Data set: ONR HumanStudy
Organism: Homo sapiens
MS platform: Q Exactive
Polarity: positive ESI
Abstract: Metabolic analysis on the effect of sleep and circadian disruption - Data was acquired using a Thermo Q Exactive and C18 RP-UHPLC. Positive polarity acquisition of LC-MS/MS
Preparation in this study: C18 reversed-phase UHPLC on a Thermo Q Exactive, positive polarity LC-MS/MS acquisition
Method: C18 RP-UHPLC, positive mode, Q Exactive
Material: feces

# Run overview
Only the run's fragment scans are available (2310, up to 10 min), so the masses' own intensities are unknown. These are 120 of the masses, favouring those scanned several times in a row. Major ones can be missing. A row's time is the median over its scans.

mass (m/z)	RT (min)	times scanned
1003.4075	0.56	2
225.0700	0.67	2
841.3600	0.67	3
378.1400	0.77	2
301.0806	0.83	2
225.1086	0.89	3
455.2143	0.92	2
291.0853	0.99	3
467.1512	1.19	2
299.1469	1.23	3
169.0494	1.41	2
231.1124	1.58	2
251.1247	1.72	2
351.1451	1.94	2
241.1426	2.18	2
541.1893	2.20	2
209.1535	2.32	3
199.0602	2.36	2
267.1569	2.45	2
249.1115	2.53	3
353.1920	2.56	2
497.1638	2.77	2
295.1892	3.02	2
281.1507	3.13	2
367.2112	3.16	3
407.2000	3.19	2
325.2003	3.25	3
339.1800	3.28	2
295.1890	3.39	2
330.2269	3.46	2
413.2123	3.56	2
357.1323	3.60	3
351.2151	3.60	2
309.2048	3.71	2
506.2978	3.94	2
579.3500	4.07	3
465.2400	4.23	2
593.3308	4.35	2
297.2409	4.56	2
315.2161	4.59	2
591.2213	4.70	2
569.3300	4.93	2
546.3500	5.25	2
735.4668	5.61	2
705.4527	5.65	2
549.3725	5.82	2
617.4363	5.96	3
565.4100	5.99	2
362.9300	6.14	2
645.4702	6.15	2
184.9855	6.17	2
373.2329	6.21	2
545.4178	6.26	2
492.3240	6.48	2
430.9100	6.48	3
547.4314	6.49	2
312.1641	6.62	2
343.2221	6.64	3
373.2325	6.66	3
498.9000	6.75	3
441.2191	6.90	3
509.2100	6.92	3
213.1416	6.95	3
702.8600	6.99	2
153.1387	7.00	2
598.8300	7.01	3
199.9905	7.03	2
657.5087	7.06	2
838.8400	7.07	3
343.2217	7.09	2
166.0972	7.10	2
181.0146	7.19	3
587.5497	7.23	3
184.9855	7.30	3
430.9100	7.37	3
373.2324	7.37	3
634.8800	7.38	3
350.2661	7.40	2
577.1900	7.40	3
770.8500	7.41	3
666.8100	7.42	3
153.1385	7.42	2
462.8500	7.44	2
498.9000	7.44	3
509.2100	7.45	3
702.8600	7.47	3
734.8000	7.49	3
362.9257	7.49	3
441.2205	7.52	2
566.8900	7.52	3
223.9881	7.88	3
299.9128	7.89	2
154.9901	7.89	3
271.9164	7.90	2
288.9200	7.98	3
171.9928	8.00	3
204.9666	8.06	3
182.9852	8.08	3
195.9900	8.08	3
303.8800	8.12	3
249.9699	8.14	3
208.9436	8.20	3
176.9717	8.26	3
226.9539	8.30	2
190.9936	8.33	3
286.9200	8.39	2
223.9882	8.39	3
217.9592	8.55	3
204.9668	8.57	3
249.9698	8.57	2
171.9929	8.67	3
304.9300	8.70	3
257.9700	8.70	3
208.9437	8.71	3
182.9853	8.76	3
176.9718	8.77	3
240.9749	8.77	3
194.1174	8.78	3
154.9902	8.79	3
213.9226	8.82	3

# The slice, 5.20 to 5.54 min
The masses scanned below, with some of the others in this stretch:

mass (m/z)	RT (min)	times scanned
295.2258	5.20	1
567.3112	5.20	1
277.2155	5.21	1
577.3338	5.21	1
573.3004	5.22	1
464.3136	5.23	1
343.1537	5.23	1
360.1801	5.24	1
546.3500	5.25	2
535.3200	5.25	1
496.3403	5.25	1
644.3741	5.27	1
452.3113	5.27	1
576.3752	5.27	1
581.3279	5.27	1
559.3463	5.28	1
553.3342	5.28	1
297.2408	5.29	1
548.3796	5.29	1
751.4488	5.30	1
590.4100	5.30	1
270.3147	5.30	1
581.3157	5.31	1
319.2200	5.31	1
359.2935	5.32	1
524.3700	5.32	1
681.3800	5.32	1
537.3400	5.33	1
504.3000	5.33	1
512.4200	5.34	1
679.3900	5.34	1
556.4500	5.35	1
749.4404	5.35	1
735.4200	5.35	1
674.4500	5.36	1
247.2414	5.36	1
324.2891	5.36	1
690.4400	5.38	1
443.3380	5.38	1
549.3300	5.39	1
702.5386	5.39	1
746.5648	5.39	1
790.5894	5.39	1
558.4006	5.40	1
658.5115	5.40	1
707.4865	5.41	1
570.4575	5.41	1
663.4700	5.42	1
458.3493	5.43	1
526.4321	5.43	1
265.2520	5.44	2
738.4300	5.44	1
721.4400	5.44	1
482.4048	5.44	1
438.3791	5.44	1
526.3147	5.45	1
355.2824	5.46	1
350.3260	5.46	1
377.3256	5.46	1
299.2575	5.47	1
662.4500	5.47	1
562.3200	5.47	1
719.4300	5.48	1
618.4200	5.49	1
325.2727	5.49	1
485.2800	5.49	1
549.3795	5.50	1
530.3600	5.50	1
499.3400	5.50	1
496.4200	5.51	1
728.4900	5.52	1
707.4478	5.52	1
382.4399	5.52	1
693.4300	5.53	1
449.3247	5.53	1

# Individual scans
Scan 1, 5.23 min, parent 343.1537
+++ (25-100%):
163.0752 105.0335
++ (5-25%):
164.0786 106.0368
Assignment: Peaks explained: 163.0752 C10H11O2+, 105.0335 C7H5O+. Tentatively Di(propylene glycol) dibenzoate, CC(COCC(C)OC(=O)c1ccccc1)OC(=O)c1ccccc1 (C20H22O5, [M+H]+). (p = 0.61). Class: Benzene and substituted derivatives.
Candidates for C20H22O5 [M+H]+, with the chance of each:
Di(propylene glycol) dibenzoate, CC(COCC(C)OC(=O)c1ccccc1)OC(=O)c1ccccc1 (61%)
2-(2-benzoyloxypropoxy)propyl benzoate, CC(COC(=O)c1ccccc1)OCC(C)OC(=O)c1ccccc1 (11%)
3-(3-benzoyloxypropoxy)propyl benzoate, O=C(OCCCOCCCOC(=O)c1ccccc1)c1ccccc1 (10%)
2-(1-benzoyloxypropan-2-yloxy)propyl benzoate, CC(COC(=O)c1ccccc1)OC(C)COC(=O)c1ccccc1 (9%)
other (9%)

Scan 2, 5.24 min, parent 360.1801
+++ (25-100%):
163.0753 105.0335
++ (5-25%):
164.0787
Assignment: Appears at about the same time as scan 1, and the two masses fit one molecule, C20H22O5, as [M+H]+ there and [M+NH4]+ here. Fragment formulas: 163.0753 C10H11O2+, 105.0335 C7H5O+. Tentatively Di(propylene glycol) dibenzoate, CC(COCC(C)OC(=O)c1ccccc1)OC(=O)c1ccccc1 (C20H22O5, [M+NH4]+). (p = 0.63). Class: Benzene and substituted derivatives.
Candidates for C20H22O5 [M+NH4]+, with the chance of each:
Di(propylene glycol) dibenzoate, CC(COCC(C)OC(=O)c1ccccc1)OC(=O)c1ccccc1 (63%)
2-(2-benzoyloxypropoxy)propyl benzoate, CC(COC(=O)c1ccccc1)OCC(C)OC(=O)c1ccccc1 (14%)
2-(1-benzoyloxypropan-2-yloxy)propyl benzoate, CC(COC(=O)c1ccccc1)OC(C)COC(=O)c1ccccc1 (6%)
3-(3-benzoyloxypropoxy)propyl benzoate, O=C(OCCCOCCCOC(=O)c1ccccc1)c1ccccc1 (4%)
other (13%)

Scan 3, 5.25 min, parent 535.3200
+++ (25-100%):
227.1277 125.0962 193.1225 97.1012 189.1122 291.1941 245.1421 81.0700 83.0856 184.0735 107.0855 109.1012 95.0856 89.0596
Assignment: Fragments with one fitting formula: 109.1012 C8H13+, 107.0855 C8H11+, 97.1012 C7H13+, 83.0856 C6H11+, 81.0700 C6H9+. No formula scored well. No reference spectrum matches.

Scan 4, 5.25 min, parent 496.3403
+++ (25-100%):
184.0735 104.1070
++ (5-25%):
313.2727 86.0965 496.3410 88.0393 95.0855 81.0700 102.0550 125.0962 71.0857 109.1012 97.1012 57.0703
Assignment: Peaks explained: 184.0735 C5H15NO4P+, 104.1070 C5H14NO+. LPC 16:0, C24H50NO7P, [M+H]+; lysophosphatidylcholine by its class-specific fragments.

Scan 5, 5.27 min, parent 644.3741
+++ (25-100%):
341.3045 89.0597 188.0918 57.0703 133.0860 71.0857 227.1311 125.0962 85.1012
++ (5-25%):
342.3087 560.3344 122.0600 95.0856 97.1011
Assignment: Peaks explained: 341.3045 C21H41O3+, 188.0918 C8H14NO4+, 89.0597 C4H9O2+, 57.0703 C4H9+. Ion formula probably C29H59NO12P+. (p = 0.59).
Candidates for C29H58NO12P [M+H]+, with the chance of each:
CCCCCCCCCCCCCCCCCC(=O)OCC(O)COP(=O)(O)OCCNCC1(O)OCC(O)C(O)C1O (15%)
CCCCCCCCCCCCCCCCCC(=O)OC(CO)COP(=O)(O)OCCNCC1(O)OCC(O)C(O)C1O (5%)
other (80%)

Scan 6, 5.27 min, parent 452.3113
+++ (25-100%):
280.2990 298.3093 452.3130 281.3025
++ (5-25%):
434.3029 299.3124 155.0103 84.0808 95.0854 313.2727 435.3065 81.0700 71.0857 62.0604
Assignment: Precursor loses H2O to 434.3029. Assigned product ions: 434.3029 C22H45NO5P+, 298.3093 C19H40NO+, 280.2990 C19H38N+, 155.0103 C3H8O5P+, 95.0854 C7H11+, 84.0808 C5H10N+. Tentatively the lipid LPE O-17:1 (C22H46NO6P, [M+H]+). (p = 0.61)

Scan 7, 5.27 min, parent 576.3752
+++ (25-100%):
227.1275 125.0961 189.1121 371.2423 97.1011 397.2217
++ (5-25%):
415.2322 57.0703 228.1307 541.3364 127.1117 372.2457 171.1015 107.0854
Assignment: Precursor loses H2O + NH3 to 541.3364. Assigned ions: 227.1275 C12H19O4+, 189.1121 C9H17O4+. Ion formula probably C29H54NO10+.

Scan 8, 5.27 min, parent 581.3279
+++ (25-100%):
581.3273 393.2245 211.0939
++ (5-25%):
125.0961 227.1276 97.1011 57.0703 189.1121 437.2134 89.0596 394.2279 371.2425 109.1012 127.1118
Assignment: Fragments with one fitting formula: 109.1012 C8H13+, 97.1011 C7H13+, 89.0596 C4H9O2+, 57.0703 C4H9+. No formula scored well. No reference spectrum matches.

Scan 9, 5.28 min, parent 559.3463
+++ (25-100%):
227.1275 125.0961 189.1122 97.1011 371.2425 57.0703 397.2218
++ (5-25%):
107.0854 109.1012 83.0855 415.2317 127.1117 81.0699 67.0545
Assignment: Assigned product ions: 227.1275 C12H19O4+, 189.1122 C9H17O4+, 97.1011 C7H13+. Ion formula probably C29H51O10+.

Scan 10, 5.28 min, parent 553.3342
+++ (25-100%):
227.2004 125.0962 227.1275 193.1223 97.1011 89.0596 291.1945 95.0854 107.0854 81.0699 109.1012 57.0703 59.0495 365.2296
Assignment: Ion formula probably C28H50NaO9+.

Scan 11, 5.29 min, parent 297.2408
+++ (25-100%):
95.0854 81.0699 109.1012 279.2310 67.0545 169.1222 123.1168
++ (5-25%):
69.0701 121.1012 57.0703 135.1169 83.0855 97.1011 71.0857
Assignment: Assigned ions: 95.0854 C7H11+, 81.0699 C6H9+. The ion is C18H33O3+. (p = 1.00)

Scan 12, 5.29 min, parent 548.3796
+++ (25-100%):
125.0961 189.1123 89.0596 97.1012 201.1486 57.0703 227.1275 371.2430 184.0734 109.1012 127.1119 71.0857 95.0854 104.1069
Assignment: Fragments with one fitting formula: 109.1012 C8H13+, 97.1012 C7H13+, 89.0596 C4H9O2+, 71.0857 C5H11+, 57.0703 C4H9+. Ranked ion formulas (unconfirmed): C28H54NO9+, score 0.35. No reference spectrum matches.

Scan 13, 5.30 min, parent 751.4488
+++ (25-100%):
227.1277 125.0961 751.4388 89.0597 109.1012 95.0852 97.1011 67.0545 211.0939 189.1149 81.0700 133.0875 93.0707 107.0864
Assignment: Fragments with one fitting formula: 109.1012 C8H13+, 97.1011 C7H13+, 95.0852 C7H11+, 89.0597 C4H9O2+, 67.0545 C5H7+. No formula scored well. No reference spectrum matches.

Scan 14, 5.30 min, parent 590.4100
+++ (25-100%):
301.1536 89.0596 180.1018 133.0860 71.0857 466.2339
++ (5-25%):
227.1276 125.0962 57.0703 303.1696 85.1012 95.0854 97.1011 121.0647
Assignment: Fragments with one fitting formula: 95.0854 C7H11+, 89.0596 C4H9O2+, 85.1012 C6H13+, 71.0857 C5H11+, 57.0703 C4H9+. Ranked ion formulas (unconfirmed): C31H60NO7S+, score 0.18. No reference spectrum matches.

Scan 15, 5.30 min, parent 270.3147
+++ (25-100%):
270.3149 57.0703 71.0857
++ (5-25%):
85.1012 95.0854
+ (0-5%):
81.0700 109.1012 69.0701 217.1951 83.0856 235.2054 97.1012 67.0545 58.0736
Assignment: Assigned product ions: 71.0857 C5H11+, 57.0703 C4H9+. The ion is C18H40N+. (p = 1.00) Class: Organonitrogen compounds.

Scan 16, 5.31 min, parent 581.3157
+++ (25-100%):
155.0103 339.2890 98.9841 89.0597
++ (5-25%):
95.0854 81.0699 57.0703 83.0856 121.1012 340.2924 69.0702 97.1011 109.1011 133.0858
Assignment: Fragments with one fitting formula: 95.0854 C7H11+, 89.0597 C4H9O2+, 83.0856 C6H11+, 81.0699 C6H9+, 57.0703 C4H9+. No formula scored well. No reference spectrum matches.

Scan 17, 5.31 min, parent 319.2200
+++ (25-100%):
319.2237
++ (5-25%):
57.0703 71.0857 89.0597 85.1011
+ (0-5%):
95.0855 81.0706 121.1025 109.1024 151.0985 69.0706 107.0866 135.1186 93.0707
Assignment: Fragments with one fitting formula: 95.0855 C7H11+, 89.0597 C4H9O2+, 85.1011 C6H13+, 71.0857 C5H11+, 57.0703 C4H9+. No formula scored well. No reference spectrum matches.

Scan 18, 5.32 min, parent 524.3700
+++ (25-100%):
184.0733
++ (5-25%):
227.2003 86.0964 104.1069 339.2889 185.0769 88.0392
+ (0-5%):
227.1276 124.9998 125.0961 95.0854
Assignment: Fragments: 339.2889 C21H39O3+, 227.2003 C14H27O2+, 184.0733 C5H15NO4P+, 104.1069 C5H14NO+, 88.0392 C3H6NO2+, 86.0964 C5H12N+. Fragments are those of a lysophosphatidylcholine. Mass fits LPC 18:0, C26H54NO7P, as [M+H]+. Branching and the place of the chain on the backbone are not determined.

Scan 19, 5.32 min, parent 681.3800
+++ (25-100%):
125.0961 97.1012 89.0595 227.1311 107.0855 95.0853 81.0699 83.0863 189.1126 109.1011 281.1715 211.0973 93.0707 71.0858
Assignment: Fragments with one fitting formula: 107.0855 C8H11+, 97.1012 C7H13+, 95.0853 C7H11+, 89.0595 C4H9O2+, 81.0699 C6H9+. No formula scored well. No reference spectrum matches.

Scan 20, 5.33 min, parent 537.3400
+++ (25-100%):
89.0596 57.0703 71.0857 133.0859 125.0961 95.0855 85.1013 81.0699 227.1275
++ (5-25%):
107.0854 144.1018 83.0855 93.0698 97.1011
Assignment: Ion formula probably C30H49O8+. This scan alone may not settle the call. (p = 0.71)

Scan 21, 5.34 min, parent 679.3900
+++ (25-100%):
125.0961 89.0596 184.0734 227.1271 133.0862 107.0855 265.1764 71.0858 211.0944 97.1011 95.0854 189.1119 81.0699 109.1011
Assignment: Fragments with one fitting formula: 107.0855 C8H11+, 97.1011 C7H13+, 95.0854 C7H11+, 89.0596 C4H9O2+, 71.0858 C5H11+. No formula scored well. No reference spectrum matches.

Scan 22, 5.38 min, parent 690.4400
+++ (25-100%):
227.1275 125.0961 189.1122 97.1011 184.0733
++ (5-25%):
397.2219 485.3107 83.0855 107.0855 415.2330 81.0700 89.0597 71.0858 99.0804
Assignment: Fragments with one fitting formula: 107.0855 C8H11+, 97.1011 C7H13+, 89.0597 C4H9O2+, 83.0855 C6H11+, 81.0700 C6H9+. Ranked ion formulas (unconfirmed): C35H64NO12+, score 0.13. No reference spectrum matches.

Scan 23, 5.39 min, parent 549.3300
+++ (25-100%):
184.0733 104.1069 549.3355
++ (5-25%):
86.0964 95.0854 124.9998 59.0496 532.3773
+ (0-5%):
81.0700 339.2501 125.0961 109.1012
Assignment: Fragments with one fitting formula: 104.1069 C5H14NO+, 95.0854 C7H11+, 86.0964 C5H12N+, 59.0496 C3H7O+. No formula scored well. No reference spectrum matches.

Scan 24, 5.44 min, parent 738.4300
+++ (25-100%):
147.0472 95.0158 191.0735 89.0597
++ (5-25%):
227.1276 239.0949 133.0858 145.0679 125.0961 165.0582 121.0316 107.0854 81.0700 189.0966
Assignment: Fragments with one fitting formula: 107.0854 C8H11+, 89.0597 C4H9O2+, 81.0700 C6H9+. No formula scored well. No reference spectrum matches.

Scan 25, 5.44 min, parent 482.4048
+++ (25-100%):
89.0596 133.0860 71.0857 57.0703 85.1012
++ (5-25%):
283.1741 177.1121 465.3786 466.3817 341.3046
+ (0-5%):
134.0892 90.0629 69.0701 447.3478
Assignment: Fragments: 85.1012 C6H13+, 71.0857 C5H11+, 57.0703 C4H9+. Ion C25H56NO7+, likely [M+NH4]+ of C25H52O7; structure open. (p = 1.00) Class: Organooxygen compounds.

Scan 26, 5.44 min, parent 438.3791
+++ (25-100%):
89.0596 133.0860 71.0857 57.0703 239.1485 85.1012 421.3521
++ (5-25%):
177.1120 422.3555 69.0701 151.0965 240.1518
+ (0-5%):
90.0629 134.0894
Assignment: Fragment formulas: 239.1485 C10H23O6+, 85.1012 C6H13+, 71.0857 C5H11+, 57.0703 C4H9+. Ion C23H52NO6+, likely [M+NH4]+ of C23H48O6; structure open. (p = 0.98) Class: Organooxygen compounds.

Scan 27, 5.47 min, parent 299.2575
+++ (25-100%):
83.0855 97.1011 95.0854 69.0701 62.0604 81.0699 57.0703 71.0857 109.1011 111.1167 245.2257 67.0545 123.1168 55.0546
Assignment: Fragment formulas: 97.1011 C7H13+, 83.0855 C6H11+. The ion is C18H35O3+. (p = 1.00)

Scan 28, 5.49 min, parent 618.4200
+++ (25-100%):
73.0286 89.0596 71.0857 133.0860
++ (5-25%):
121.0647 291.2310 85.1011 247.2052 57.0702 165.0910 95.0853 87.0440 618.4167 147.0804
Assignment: Peaks explained: 89.0596 C4H9O2+, 73.0286 C3H5O2+, 71.0857 C5H11+. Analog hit: Nonoxynol-9 | CCCCCCCCCc1ccc(OCCOCCOCCOCCOCCOCCOCCOCCOCCO)cc1 | [M+NH4]+ | delta -16.0313 | -CH4. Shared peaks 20, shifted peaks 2. So [M+NH4]+ of C32H56O10. The link is tentative.

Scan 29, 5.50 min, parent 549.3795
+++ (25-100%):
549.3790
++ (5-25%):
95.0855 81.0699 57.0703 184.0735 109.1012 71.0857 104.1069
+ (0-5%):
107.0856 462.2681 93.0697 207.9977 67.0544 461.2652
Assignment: Fragments with one fitting formula: 109.1012 C8H13+, 95.0855 C7H11+, 81.0699 C6H9+, 71.0857 C5H11+, 57.0703 C4H9+. No formula scored well. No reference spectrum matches.

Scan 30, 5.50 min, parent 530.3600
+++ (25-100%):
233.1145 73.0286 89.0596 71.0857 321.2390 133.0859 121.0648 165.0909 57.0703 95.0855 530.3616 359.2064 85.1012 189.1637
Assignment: Fragments with one fitting formula: 95.0855 C7H11+, 89.0596 C4H9O2+, 73.0286 C3H5O2+, 71.0857 C5H11+, 57.0703 C4H9+. No formula scored well. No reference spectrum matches.

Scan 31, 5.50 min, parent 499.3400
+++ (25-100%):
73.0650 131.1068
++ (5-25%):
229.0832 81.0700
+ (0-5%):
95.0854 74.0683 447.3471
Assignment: Fragments with one fitting formula: 81.0700 C6H9+. Ranked ion formulas (unconfirmed): C31H47O5+, score 0.43. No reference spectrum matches.

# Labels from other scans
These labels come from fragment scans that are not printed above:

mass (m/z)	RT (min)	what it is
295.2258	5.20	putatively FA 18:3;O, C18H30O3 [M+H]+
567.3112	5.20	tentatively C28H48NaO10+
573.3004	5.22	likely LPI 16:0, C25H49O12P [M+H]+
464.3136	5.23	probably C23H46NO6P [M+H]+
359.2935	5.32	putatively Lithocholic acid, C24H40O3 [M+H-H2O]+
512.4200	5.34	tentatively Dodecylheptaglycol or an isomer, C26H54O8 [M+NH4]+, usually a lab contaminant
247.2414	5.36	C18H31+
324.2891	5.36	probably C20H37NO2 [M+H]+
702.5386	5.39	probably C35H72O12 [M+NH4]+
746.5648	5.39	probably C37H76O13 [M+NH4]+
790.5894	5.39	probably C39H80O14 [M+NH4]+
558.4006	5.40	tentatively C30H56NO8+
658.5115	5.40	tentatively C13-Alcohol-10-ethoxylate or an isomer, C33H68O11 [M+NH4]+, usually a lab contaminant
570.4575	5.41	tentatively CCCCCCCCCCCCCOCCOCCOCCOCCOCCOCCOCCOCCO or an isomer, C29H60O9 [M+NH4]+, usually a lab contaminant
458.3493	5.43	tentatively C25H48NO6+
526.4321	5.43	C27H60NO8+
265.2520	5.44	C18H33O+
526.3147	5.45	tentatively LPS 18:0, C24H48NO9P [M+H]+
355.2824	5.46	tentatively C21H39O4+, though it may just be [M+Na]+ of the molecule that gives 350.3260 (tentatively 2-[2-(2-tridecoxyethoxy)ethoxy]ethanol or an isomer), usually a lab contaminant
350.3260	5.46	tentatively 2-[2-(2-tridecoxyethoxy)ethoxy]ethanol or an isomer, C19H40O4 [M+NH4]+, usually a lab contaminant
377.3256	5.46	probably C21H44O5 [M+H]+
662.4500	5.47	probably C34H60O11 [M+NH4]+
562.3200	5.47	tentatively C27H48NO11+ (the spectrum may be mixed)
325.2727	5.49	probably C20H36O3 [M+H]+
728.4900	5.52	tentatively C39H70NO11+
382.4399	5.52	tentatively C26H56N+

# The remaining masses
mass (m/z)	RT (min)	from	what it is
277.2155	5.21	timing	probably [M+H-H2O]+ of the molecule that gives 295.2258 (putatively FA 18:3;O)
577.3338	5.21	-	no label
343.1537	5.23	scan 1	tentatively Di(propylene glycol) dibenzoate, C20H22O5 [M+H]+, usually a lab contaminant
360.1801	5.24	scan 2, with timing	probably [M+NH4]+ of the molecule that gives 343.1537 (tentatively Di(propylene glycol) dibenzoate), usually a lab contaminant
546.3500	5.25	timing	probably [M+Na]+ of the molecule that gives 524.3700 (LPC 18:0)
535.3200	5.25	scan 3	no label
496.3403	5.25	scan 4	LPC 16:0, C24H50NO7P [M+H]+
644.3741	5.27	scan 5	tentatively C29H59NO12P+
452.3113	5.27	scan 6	tentatively LPE O-17:1, C22H46NO6P [M+H]+
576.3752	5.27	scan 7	tentatively C29H54NO10+
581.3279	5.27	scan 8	no label
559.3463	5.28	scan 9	tentatively C29H51O10+
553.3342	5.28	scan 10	tentatively C28H50NaO9+
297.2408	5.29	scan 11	C18H33O3+
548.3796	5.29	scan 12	no label
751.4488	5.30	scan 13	no label
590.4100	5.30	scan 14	no label
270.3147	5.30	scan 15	C18H40N+
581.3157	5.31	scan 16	no label
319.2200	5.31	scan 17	no label
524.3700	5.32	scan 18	LPC 18:0, C26H54NO7P [M+H]+
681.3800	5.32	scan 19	no label
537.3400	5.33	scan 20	tentatively C30H49O8+
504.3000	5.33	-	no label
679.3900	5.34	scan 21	no label
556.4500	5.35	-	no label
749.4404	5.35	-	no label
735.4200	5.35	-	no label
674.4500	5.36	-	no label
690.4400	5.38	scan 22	no label
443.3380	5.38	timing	probably [M+Na]+ of the molecule that gives 438.3791 (C23H48O6)
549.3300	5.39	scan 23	no label
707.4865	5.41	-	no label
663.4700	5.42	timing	probably [M+Na]+ of the molecule that gives 658.5115 (tentatively C13-Alcohol-10-ethoxylate or an isomer), usually a lab contaminant
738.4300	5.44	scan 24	no label
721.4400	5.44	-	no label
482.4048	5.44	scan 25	probably C25H52O7 [M+NH4]+
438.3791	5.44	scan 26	probably C23H48O6 [M+NH4]+
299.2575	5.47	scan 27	C18H35O3+
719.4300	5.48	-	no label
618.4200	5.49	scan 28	probably C32H56O10 [M+NH4]+
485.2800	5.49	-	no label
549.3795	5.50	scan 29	no label
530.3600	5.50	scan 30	no label
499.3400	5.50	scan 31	no label
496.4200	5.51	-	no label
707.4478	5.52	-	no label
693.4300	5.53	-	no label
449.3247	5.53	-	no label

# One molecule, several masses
- At 5.20 min, 2 masses probably come from one molecule, putatively FA 18:3;O (C18H30O3): 295.2258 [M+H]+ and 277.2155 [M+H-H2O]+.
- At 5.23 min, 2 masses probably come from one molecule, tentatively Di(propylene glycol) dibenzoate (C20H22O5), usually a lab contaminant: 343.1537 [M+H]+ and 360.1801 [M+NH4]+.
- At 5.32 min, 2 masses probably come from one molecule, LPC 18:0 (C26H54NO7P): 524.3700 [M+H]+ and 546.3500 [M+Na]+.
- At 5.40 min, 2 masses probably come from one molecule, tentatively C13-Alcohol-10-ethoxylate or an isomer (C33H68O11), usually a lab contaminant: 658.5115 [M+NH4]+ and 663.4700 [M+Na]+.
- At 5.44 min, 2 masses probably come from one molecule, C23H48O6: 438.3791 [M+NH4]+ and 443.3380 [M+Na]+.